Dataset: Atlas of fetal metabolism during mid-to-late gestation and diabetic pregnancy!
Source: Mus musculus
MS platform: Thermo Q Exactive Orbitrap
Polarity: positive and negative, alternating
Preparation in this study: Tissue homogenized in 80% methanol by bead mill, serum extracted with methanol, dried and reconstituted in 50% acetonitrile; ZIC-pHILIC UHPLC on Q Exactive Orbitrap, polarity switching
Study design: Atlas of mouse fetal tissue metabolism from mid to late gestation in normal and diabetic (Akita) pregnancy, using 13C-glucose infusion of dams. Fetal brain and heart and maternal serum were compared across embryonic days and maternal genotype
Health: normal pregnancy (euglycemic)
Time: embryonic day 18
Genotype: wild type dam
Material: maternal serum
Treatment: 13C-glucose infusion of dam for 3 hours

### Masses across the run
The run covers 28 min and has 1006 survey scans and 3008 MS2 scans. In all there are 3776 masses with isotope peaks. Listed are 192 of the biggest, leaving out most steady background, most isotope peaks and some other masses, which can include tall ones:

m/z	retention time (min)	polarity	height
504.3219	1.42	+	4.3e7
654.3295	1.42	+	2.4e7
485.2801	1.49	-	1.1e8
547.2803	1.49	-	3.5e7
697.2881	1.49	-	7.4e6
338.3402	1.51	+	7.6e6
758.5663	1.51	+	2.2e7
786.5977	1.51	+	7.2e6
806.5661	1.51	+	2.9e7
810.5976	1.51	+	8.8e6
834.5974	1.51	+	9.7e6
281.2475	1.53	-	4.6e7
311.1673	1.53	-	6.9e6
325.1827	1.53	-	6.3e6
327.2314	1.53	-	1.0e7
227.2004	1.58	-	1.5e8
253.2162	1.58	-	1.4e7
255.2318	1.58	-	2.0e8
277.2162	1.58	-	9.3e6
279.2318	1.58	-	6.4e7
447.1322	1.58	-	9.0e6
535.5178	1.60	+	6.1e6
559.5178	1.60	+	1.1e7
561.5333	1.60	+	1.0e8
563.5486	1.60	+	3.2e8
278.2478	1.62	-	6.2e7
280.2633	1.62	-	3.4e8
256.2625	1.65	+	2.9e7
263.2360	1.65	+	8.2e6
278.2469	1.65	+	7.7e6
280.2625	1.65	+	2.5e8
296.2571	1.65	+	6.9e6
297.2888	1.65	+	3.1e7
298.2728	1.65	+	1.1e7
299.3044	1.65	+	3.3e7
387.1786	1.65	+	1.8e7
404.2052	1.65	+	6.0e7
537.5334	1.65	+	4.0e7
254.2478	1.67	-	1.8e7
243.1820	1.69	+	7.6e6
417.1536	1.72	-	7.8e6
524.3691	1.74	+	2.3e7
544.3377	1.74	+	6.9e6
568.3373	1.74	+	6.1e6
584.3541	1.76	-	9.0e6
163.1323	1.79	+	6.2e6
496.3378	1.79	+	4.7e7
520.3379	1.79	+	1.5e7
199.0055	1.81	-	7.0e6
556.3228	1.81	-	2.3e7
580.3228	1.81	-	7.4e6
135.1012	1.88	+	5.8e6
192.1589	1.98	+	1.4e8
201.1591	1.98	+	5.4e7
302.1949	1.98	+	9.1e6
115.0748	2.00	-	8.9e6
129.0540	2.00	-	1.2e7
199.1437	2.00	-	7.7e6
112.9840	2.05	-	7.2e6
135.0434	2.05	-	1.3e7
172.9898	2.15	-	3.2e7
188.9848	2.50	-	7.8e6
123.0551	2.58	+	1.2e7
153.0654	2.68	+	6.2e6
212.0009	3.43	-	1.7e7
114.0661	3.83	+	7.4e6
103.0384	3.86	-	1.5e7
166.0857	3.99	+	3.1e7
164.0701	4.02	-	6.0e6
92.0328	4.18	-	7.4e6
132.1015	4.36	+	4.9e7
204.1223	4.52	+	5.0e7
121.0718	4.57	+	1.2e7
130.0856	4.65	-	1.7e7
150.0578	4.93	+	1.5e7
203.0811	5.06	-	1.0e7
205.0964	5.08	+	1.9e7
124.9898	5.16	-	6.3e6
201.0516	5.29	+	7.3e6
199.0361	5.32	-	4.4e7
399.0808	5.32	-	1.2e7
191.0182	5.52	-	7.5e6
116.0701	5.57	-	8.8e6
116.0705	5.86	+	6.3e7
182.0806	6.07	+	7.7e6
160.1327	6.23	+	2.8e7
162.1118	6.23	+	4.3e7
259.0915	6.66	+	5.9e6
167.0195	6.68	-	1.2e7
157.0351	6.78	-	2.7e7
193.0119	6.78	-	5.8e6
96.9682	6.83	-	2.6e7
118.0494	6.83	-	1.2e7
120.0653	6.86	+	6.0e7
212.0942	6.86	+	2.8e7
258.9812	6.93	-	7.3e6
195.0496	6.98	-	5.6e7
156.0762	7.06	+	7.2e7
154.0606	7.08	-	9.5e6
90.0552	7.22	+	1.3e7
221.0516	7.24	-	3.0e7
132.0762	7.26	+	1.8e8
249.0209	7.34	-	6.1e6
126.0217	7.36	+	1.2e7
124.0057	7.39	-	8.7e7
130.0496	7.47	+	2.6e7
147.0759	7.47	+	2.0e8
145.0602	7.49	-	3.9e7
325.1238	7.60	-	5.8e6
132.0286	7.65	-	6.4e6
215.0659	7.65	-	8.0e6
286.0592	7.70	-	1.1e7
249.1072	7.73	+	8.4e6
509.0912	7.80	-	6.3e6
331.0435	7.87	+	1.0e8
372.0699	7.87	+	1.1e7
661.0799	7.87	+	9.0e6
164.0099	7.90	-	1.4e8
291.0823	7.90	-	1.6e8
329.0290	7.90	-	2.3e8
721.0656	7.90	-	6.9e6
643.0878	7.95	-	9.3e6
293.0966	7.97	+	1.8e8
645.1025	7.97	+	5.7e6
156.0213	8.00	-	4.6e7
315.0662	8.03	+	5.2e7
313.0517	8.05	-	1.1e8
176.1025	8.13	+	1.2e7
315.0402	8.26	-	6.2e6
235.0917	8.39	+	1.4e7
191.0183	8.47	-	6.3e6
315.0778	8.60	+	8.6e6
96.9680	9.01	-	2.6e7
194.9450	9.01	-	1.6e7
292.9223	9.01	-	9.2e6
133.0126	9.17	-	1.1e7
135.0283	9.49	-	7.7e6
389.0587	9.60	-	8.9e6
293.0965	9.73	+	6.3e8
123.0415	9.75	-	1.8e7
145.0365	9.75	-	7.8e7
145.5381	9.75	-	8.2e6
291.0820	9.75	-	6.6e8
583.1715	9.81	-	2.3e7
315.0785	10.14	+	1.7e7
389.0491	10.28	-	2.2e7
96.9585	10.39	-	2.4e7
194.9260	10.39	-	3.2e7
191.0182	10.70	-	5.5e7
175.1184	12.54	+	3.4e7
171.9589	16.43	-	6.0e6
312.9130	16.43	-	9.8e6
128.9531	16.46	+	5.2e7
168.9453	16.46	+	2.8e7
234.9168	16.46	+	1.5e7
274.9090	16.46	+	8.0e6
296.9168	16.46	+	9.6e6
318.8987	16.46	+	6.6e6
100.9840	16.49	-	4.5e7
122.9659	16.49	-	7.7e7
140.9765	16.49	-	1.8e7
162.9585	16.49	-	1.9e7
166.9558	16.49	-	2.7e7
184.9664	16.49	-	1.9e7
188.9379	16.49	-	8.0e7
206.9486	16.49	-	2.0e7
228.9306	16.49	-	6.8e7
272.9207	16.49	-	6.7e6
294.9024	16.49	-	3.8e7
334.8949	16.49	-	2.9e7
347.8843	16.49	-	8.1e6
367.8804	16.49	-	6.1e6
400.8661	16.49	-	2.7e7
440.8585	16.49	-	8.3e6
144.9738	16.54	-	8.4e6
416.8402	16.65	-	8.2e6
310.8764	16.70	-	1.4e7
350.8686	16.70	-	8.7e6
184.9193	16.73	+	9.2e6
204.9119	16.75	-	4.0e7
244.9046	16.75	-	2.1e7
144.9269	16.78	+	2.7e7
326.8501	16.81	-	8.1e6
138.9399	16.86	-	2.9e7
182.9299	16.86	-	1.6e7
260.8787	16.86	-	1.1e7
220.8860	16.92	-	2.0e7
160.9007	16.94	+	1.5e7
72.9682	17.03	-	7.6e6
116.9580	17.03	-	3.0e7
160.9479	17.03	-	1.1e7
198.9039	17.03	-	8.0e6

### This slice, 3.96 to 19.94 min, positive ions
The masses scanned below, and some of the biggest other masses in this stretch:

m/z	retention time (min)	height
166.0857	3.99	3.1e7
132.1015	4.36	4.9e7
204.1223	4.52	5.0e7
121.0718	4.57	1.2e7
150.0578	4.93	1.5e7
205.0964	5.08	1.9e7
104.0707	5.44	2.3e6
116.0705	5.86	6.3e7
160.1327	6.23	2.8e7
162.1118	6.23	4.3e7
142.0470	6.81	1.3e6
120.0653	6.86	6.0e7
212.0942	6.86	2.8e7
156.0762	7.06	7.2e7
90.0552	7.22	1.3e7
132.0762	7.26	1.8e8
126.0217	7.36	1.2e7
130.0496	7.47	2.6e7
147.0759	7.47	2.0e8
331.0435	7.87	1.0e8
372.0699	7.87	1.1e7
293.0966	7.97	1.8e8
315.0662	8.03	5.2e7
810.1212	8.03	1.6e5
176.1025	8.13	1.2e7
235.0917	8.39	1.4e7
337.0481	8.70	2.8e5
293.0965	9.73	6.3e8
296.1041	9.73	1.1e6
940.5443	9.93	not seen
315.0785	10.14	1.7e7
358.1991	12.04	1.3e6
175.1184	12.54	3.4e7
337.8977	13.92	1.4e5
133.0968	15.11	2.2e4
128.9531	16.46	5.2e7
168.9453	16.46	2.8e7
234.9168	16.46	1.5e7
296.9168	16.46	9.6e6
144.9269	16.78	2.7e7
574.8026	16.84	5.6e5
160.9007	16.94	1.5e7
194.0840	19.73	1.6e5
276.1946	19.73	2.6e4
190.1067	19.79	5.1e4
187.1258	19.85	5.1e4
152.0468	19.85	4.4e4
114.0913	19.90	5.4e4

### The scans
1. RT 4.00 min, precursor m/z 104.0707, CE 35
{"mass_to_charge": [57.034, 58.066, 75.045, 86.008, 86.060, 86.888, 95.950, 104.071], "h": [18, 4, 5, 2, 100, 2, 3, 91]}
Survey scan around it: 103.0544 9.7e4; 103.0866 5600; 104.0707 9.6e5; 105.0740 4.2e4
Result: [M+H]+ of C4H9NO2; a weak lead is 3-aminoisobutanoic acid, CC(CN)C(=O)O or something close to it. Confidence 0.70.
Candidates for C4H9NO2 [M+H]+, with the chance of each: 3-aminoisobutanoic acid, CC(CN)C(=O)O: 40%; not listed: 60%
Assigned peaks: 57.034: C3H5O+ loss of CH5NO; 75.045: C3H7O2+ loss of CH3N; 86.060: C4H8NO+ loss of H2O; 104.071: precursor

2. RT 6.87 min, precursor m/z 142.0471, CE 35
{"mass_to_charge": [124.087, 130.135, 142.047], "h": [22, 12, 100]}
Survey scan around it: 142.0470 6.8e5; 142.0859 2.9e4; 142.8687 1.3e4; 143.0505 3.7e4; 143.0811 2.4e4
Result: Ion formula C4H9NNaO3+; adduct and structure open. This ion alone may not settle the call.

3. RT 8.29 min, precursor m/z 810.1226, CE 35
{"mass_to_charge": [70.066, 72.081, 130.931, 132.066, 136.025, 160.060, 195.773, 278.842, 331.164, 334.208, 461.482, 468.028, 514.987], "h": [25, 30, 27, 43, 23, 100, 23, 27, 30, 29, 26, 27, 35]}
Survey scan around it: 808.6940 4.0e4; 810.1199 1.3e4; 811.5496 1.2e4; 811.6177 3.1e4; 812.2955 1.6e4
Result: Small ions: 132.066 C5H10NO3+, 72.081 C4H10N+.

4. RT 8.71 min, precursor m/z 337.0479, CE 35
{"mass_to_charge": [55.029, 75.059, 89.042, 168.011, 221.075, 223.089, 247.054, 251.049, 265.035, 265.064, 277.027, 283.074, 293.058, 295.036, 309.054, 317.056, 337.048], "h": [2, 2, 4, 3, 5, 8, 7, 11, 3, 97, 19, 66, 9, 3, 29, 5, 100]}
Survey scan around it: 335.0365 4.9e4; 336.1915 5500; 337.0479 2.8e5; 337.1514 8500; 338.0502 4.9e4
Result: Neutral losses: CO to 309.054, C2H4O2 to 277.027, C3H2O3 to 251.049.

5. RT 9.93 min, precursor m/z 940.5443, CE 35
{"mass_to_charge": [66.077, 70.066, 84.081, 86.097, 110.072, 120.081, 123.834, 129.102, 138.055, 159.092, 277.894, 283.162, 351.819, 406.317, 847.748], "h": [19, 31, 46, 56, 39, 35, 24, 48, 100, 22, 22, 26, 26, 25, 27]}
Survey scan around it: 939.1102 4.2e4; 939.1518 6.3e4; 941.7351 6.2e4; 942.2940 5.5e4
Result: Small ions: 138.055 C7H8NO2+, 129.102 C6H13N2O+, 120.081 C8H10N+, 86.097 C5H12N+, 84.081 C5H10N+, 70.066 C4H8N+.

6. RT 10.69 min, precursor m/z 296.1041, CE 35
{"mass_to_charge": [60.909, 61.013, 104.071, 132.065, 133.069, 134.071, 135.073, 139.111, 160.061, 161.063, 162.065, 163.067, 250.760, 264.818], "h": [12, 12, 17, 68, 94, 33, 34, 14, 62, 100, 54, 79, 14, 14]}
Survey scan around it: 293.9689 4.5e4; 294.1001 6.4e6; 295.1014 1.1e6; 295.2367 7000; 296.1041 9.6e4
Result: Small ions: 132.065 C5H10NO3+, 104.071 C4H10NO2+.

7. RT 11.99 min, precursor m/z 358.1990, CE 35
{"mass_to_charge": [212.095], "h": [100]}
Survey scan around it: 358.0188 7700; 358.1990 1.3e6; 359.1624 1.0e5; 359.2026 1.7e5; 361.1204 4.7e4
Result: Not annotated.

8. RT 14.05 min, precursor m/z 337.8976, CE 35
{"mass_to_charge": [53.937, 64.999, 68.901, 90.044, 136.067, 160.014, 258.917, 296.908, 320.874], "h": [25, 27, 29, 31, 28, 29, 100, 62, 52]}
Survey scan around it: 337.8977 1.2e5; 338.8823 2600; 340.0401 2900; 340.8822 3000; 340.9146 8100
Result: Reads as inorganic or metal-containing ion. Confidence 0.65.

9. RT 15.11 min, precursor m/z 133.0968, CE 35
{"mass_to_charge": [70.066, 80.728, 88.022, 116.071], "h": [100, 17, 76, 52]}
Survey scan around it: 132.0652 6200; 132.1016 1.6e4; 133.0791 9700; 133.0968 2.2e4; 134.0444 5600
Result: [M+H]+ of C5H12N2O2, probably Ornithine, NCCCC(N)C(=O)O. Confidence 0.79.
Candidates for C5H12N2O2 [M+H]+, with the chance of each: Ornithine, NCCCC(N)C(=O)O: 79%; not listed: 21%
Assigned peaks: 70.066: C4H8N+ loss of CH5NO2; 116.071: C5H10NO2+ loss of NH3

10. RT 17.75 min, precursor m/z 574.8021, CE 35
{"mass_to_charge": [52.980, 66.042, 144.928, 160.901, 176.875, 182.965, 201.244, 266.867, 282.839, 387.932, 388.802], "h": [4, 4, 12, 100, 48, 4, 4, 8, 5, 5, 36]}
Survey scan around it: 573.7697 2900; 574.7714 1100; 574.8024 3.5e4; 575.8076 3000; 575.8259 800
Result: Reads as inorganic or metal-containing ion. Confidence 0.80.

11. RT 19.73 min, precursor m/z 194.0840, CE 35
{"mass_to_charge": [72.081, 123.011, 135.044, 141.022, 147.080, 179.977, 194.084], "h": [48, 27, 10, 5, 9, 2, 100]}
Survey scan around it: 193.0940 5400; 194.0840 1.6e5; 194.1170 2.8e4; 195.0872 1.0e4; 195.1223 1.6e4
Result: Ion formula probably C7H16NO3S+. Confidence 0.77.
Assigned peaks: 72.081: C4H10N+; 123.011: C3H7O3S+ loss of C4H9N; 194.084: precursor

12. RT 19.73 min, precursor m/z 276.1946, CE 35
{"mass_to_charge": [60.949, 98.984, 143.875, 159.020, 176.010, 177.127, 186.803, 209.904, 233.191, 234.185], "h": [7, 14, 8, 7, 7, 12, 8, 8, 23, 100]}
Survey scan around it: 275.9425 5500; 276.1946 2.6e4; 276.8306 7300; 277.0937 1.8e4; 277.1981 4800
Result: Ion formula probably C17H26NO2+. Confidence 0.89.
Assigned peaks: 177.127: C12H17O+ loss of C5H9NO; 233.191: C16H25O+ loss of HNCO; 234.185: C15H24NO+ loss of C2H2O

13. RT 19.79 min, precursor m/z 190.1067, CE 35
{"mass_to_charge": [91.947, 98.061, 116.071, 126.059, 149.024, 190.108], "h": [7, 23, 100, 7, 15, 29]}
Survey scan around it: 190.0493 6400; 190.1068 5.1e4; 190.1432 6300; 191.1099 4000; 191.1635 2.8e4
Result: Ion formula C8H16NO4+; adduct and structure open. Confidence 0.98. Class: Carboxylic acids and derivatives. This scan alone may not settle the call.
Assigned peaks: 116.071: C5H10NO2+ loss of C3H6O2; 190.108: precursor

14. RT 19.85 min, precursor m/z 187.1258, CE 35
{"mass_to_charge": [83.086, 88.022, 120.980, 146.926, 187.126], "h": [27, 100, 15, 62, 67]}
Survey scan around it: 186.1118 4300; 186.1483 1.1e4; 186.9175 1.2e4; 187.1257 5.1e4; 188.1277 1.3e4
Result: [M+H]+ of C9H18N2S, probably 3-cyclohexyl-1,1-dimethylthiourea, CN(C)C(=S)NC1CCCCC1. This scan alone may not settle the call. Confidence 0.73.
Candidates for C9H18N2S [M+H]+, with the chance of each: 3-cyclohexyl-1,1-dimethylthiourea, CN(C)C(=S)NC1CCCCC1: 73%; not listed: 27%
Assigned peaks: 83.086: C6H11+; 88.022: C3H6NS+ loss of C6H13N; 187.126: precursor

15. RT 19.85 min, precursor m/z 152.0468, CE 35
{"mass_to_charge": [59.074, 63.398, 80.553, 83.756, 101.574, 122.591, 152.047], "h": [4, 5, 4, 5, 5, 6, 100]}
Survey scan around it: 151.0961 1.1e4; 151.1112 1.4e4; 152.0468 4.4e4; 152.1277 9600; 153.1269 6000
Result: Ion formula C6H11KNO+; adduct and structure open. This ion alone may not settle the call.

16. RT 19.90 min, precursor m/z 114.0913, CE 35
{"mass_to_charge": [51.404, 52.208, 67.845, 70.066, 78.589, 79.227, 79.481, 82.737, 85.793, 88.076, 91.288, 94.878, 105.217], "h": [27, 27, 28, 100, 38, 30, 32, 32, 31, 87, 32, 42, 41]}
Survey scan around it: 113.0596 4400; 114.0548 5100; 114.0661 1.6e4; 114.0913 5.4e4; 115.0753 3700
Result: Ion formula C6H12NO+; adduct and structure open. Much of the strong signal is not assigned to this ion.

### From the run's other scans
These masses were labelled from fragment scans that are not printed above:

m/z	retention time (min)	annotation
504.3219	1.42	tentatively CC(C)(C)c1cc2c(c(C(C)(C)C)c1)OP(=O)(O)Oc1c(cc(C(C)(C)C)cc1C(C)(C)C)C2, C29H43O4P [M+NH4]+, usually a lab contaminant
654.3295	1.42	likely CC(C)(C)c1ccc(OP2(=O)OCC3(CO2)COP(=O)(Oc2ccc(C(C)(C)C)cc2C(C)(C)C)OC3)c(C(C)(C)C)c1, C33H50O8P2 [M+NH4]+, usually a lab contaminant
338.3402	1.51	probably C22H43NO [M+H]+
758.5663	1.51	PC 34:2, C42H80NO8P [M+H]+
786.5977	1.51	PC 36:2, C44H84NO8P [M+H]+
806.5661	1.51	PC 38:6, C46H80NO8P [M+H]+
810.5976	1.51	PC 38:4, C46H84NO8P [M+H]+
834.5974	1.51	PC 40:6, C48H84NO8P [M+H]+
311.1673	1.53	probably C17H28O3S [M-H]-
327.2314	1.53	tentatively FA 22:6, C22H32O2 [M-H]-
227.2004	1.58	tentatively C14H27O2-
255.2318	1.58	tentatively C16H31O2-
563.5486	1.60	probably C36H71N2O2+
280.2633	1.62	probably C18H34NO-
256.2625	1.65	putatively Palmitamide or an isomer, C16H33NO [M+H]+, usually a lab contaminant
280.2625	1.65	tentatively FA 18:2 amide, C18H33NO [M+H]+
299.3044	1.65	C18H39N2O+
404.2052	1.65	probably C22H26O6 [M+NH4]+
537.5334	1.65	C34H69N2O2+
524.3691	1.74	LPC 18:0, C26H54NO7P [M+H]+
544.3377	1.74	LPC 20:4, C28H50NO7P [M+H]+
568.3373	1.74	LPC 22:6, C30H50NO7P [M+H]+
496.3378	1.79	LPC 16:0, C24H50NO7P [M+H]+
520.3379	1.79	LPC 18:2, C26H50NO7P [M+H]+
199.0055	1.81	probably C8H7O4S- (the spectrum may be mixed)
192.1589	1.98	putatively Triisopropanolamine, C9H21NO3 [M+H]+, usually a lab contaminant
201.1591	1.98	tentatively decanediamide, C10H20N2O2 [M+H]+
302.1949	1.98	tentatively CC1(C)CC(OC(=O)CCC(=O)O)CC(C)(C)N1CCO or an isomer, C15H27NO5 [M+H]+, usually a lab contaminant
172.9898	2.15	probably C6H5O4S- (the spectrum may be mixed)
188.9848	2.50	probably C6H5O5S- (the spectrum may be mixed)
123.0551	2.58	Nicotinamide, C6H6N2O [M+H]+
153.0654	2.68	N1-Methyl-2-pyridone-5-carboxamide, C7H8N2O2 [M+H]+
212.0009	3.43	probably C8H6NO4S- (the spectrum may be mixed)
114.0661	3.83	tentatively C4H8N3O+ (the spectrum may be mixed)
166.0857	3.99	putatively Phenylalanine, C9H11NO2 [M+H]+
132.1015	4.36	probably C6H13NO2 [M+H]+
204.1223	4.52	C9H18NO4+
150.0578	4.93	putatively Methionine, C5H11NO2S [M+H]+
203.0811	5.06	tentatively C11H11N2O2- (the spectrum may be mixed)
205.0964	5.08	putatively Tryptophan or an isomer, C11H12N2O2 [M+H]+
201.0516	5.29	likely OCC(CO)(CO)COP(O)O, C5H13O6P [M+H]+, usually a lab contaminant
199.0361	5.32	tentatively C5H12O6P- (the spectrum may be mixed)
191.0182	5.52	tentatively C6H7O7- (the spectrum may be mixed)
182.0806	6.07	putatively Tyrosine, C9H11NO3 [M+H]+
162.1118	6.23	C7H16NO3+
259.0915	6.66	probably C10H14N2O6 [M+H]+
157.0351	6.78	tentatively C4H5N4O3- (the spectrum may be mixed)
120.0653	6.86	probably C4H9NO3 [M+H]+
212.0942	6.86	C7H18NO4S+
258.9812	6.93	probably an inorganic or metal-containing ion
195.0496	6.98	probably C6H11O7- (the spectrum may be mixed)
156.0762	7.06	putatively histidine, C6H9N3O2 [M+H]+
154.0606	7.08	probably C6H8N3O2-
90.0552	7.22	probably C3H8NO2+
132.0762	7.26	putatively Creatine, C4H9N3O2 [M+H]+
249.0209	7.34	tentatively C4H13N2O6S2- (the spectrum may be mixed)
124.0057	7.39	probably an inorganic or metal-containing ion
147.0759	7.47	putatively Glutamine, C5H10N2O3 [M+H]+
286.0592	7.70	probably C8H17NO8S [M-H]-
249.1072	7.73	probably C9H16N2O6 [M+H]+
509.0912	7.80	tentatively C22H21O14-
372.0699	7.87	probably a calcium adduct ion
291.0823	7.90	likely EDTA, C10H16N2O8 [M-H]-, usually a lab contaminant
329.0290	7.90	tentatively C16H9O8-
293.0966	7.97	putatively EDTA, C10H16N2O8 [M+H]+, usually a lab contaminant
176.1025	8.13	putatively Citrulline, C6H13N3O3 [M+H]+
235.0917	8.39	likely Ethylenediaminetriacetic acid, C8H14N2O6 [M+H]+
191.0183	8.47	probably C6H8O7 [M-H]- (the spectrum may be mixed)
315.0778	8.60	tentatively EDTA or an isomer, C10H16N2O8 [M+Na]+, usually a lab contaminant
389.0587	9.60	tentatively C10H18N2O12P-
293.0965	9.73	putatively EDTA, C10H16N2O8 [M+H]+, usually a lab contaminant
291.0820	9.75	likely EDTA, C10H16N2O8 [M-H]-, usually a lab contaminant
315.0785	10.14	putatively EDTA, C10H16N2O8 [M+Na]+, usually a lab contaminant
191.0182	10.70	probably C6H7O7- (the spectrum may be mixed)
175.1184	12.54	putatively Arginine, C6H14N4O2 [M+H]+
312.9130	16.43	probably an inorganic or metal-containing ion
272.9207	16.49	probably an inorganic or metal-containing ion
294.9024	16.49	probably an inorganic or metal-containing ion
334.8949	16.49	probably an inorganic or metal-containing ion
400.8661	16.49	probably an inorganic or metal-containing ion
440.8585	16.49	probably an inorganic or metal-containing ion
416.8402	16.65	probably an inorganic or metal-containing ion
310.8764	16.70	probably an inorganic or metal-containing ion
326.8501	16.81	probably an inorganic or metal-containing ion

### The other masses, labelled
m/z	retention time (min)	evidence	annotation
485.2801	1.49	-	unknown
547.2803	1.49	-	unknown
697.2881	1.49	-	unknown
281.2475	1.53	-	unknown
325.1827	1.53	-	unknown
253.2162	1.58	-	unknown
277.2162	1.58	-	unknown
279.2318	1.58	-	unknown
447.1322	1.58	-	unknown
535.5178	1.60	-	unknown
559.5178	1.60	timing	probably [2M+H]+ of the molecule that gives 280.2625 (tentatively FA 18:2 amide)
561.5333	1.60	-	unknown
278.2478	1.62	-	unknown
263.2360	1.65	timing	probably [M+H-NH3]+ of the molecule that gives 280.2625 (tentatively FA 18:2 amide)
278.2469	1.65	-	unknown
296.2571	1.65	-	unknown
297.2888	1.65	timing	probably [M+NH4]+ of the molecule that gives 280.2625 (tentatively FA 18:2 amide)
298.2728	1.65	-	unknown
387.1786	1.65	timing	probably [M+H]+ of the molecule that gives 404.2052 (C22H26O6)
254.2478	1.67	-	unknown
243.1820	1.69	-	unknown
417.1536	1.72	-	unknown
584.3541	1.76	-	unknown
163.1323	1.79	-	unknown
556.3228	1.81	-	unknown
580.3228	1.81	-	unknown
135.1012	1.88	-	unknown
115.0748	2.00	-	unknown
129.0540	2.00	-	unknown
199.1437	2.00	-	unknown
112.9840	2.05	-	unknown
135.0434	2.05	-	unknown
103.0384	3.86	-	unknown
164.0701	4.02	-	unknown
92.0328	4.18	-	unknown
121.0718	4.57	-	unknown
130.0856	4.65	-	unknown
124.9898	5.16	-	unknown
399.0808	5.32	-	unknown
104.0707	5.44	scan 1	tentatively 3-aminoisobutanoic acid or an isomer, C4H9NO2 [M+H]+
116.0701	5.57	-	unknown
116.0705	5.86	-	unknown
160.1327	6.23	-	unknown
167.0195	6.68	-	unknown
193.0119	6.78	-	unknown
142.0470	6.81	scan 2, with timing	probably [M+Na]+ of the molecule that gives 120.0653 (C4H9NO3)
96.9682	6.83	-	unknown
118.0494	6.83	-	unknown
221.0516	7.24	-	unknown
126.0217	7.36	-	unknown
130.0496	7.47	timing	probably [M+H-NH3]+ of the molecule that gives 147.0759 (putatively Glutamine)
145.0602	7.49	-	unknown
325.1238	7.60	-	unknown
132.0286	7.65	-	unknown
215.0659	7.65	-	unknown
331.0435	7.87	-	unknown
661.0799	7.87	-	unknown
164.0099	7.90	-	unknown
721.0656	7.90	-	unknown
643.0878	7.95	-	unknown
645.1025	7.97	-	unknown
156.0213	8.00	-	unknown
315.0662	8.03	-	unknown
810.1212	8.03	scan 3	unknown
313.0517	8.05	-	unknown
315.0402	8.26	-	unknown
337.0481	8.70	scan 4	unknown
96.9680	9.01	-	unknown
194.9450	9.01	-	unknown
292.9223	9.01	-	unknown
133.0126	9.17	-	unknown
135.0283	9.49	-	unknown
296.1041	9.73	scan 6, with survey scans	probably an isotope peak of 293.0965
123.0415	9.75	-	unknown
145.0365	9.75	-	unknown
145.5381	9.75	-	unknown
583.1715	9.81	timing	probably [2M-H]- of the molecule that gives 291.0820 (likely EDTA), usually a lab contaminant
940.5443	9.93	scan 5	unknown
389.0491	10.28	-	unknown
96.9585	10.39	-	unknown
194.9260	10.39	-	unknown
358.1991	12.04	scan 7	unknown
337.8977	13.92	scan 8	probably an inorganic or metal-containing ion
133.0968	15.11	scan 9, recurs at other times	likely Ornithine, C5H12N2O2 [M+H]+ (perhaps background, or a peak's tail)
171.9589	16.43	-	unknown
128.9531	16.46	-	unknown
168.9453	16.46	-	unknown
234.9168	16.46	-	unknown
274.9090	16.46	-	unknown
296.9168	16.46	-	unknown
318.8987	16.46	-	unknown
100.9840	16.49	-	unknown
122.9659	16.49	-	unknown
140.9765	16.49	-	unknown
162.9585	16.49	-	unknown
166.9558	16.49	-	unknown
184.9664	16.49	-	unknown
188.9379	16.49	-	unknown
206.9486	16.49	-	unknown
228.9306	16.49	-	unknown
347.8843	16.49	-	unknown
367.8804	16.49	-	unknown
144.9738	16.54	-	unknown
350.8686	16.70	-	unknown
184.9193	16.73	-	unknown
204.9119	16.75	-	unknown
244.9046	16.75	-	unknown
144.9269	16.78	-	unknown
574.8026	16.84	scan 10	probably an inorganic or metal-containing ion
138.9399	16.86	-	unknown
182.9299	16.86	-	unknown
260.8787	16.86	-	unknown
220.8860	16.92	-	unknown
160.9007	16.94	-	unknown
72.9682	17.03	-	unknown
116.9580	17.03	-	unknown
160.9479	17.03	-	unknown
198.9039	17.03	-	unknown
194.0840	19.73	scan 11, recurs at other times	tentatively C7H16NO3S+ (perhaps background, or a peak's tail)
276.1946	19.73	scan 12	tentatively C17H26NO2+
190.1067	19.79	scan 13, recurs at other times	probably C8H16NO4+ (perhaps background, or a peak's tail)
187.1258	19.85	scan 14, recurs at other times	likely 3-cyclohexyl-1,1-dimethylthiourea, C9H18N2S [M+H]+ (perhaps background, or a peak's tail)
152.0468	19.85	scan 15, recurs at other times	probably C6H11KNO+ (perhaps background, or a peak's tail)
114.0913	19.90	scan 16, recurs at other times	probably C6H12NO+ (the spectrum may be mixed) (perhaps background, or a peak's tail)

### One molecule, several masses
- At 1.65 min, 4 masses probably come from one molecule, tentatively FA 18:2 amide (C18H33NO): 280.2625 [M+H]+, 297.2888 [M+NH4]+, 559.5178 [2M+H]+ and 263.2360 [M+H-NH3]+.
- At 1.65 min, 2 masses probably come from one molecule, C22H26O6: 404.2052 [M+NH4]+ and 387.1786 [M+H]+.
- At 6.86 min, 2 masses probably come from one molecule, C4H9NO3: 120.0653 [M+H]+ and 142.0470 [M+Na]+.
- At 7.47 min, 2 masses probably come from one molecule, putatively Glutamine (C5H10N2O3): 147.0759 [M+H]+ and 130.0496 [M+H-NH3]+.
- At 9.75 min, 2 masses probably come from one molecule, likely EDTA (C10H16N2O8), usually a lab contaminant: 291.0820 [M-H]- and 583.1715 [2M-H]-.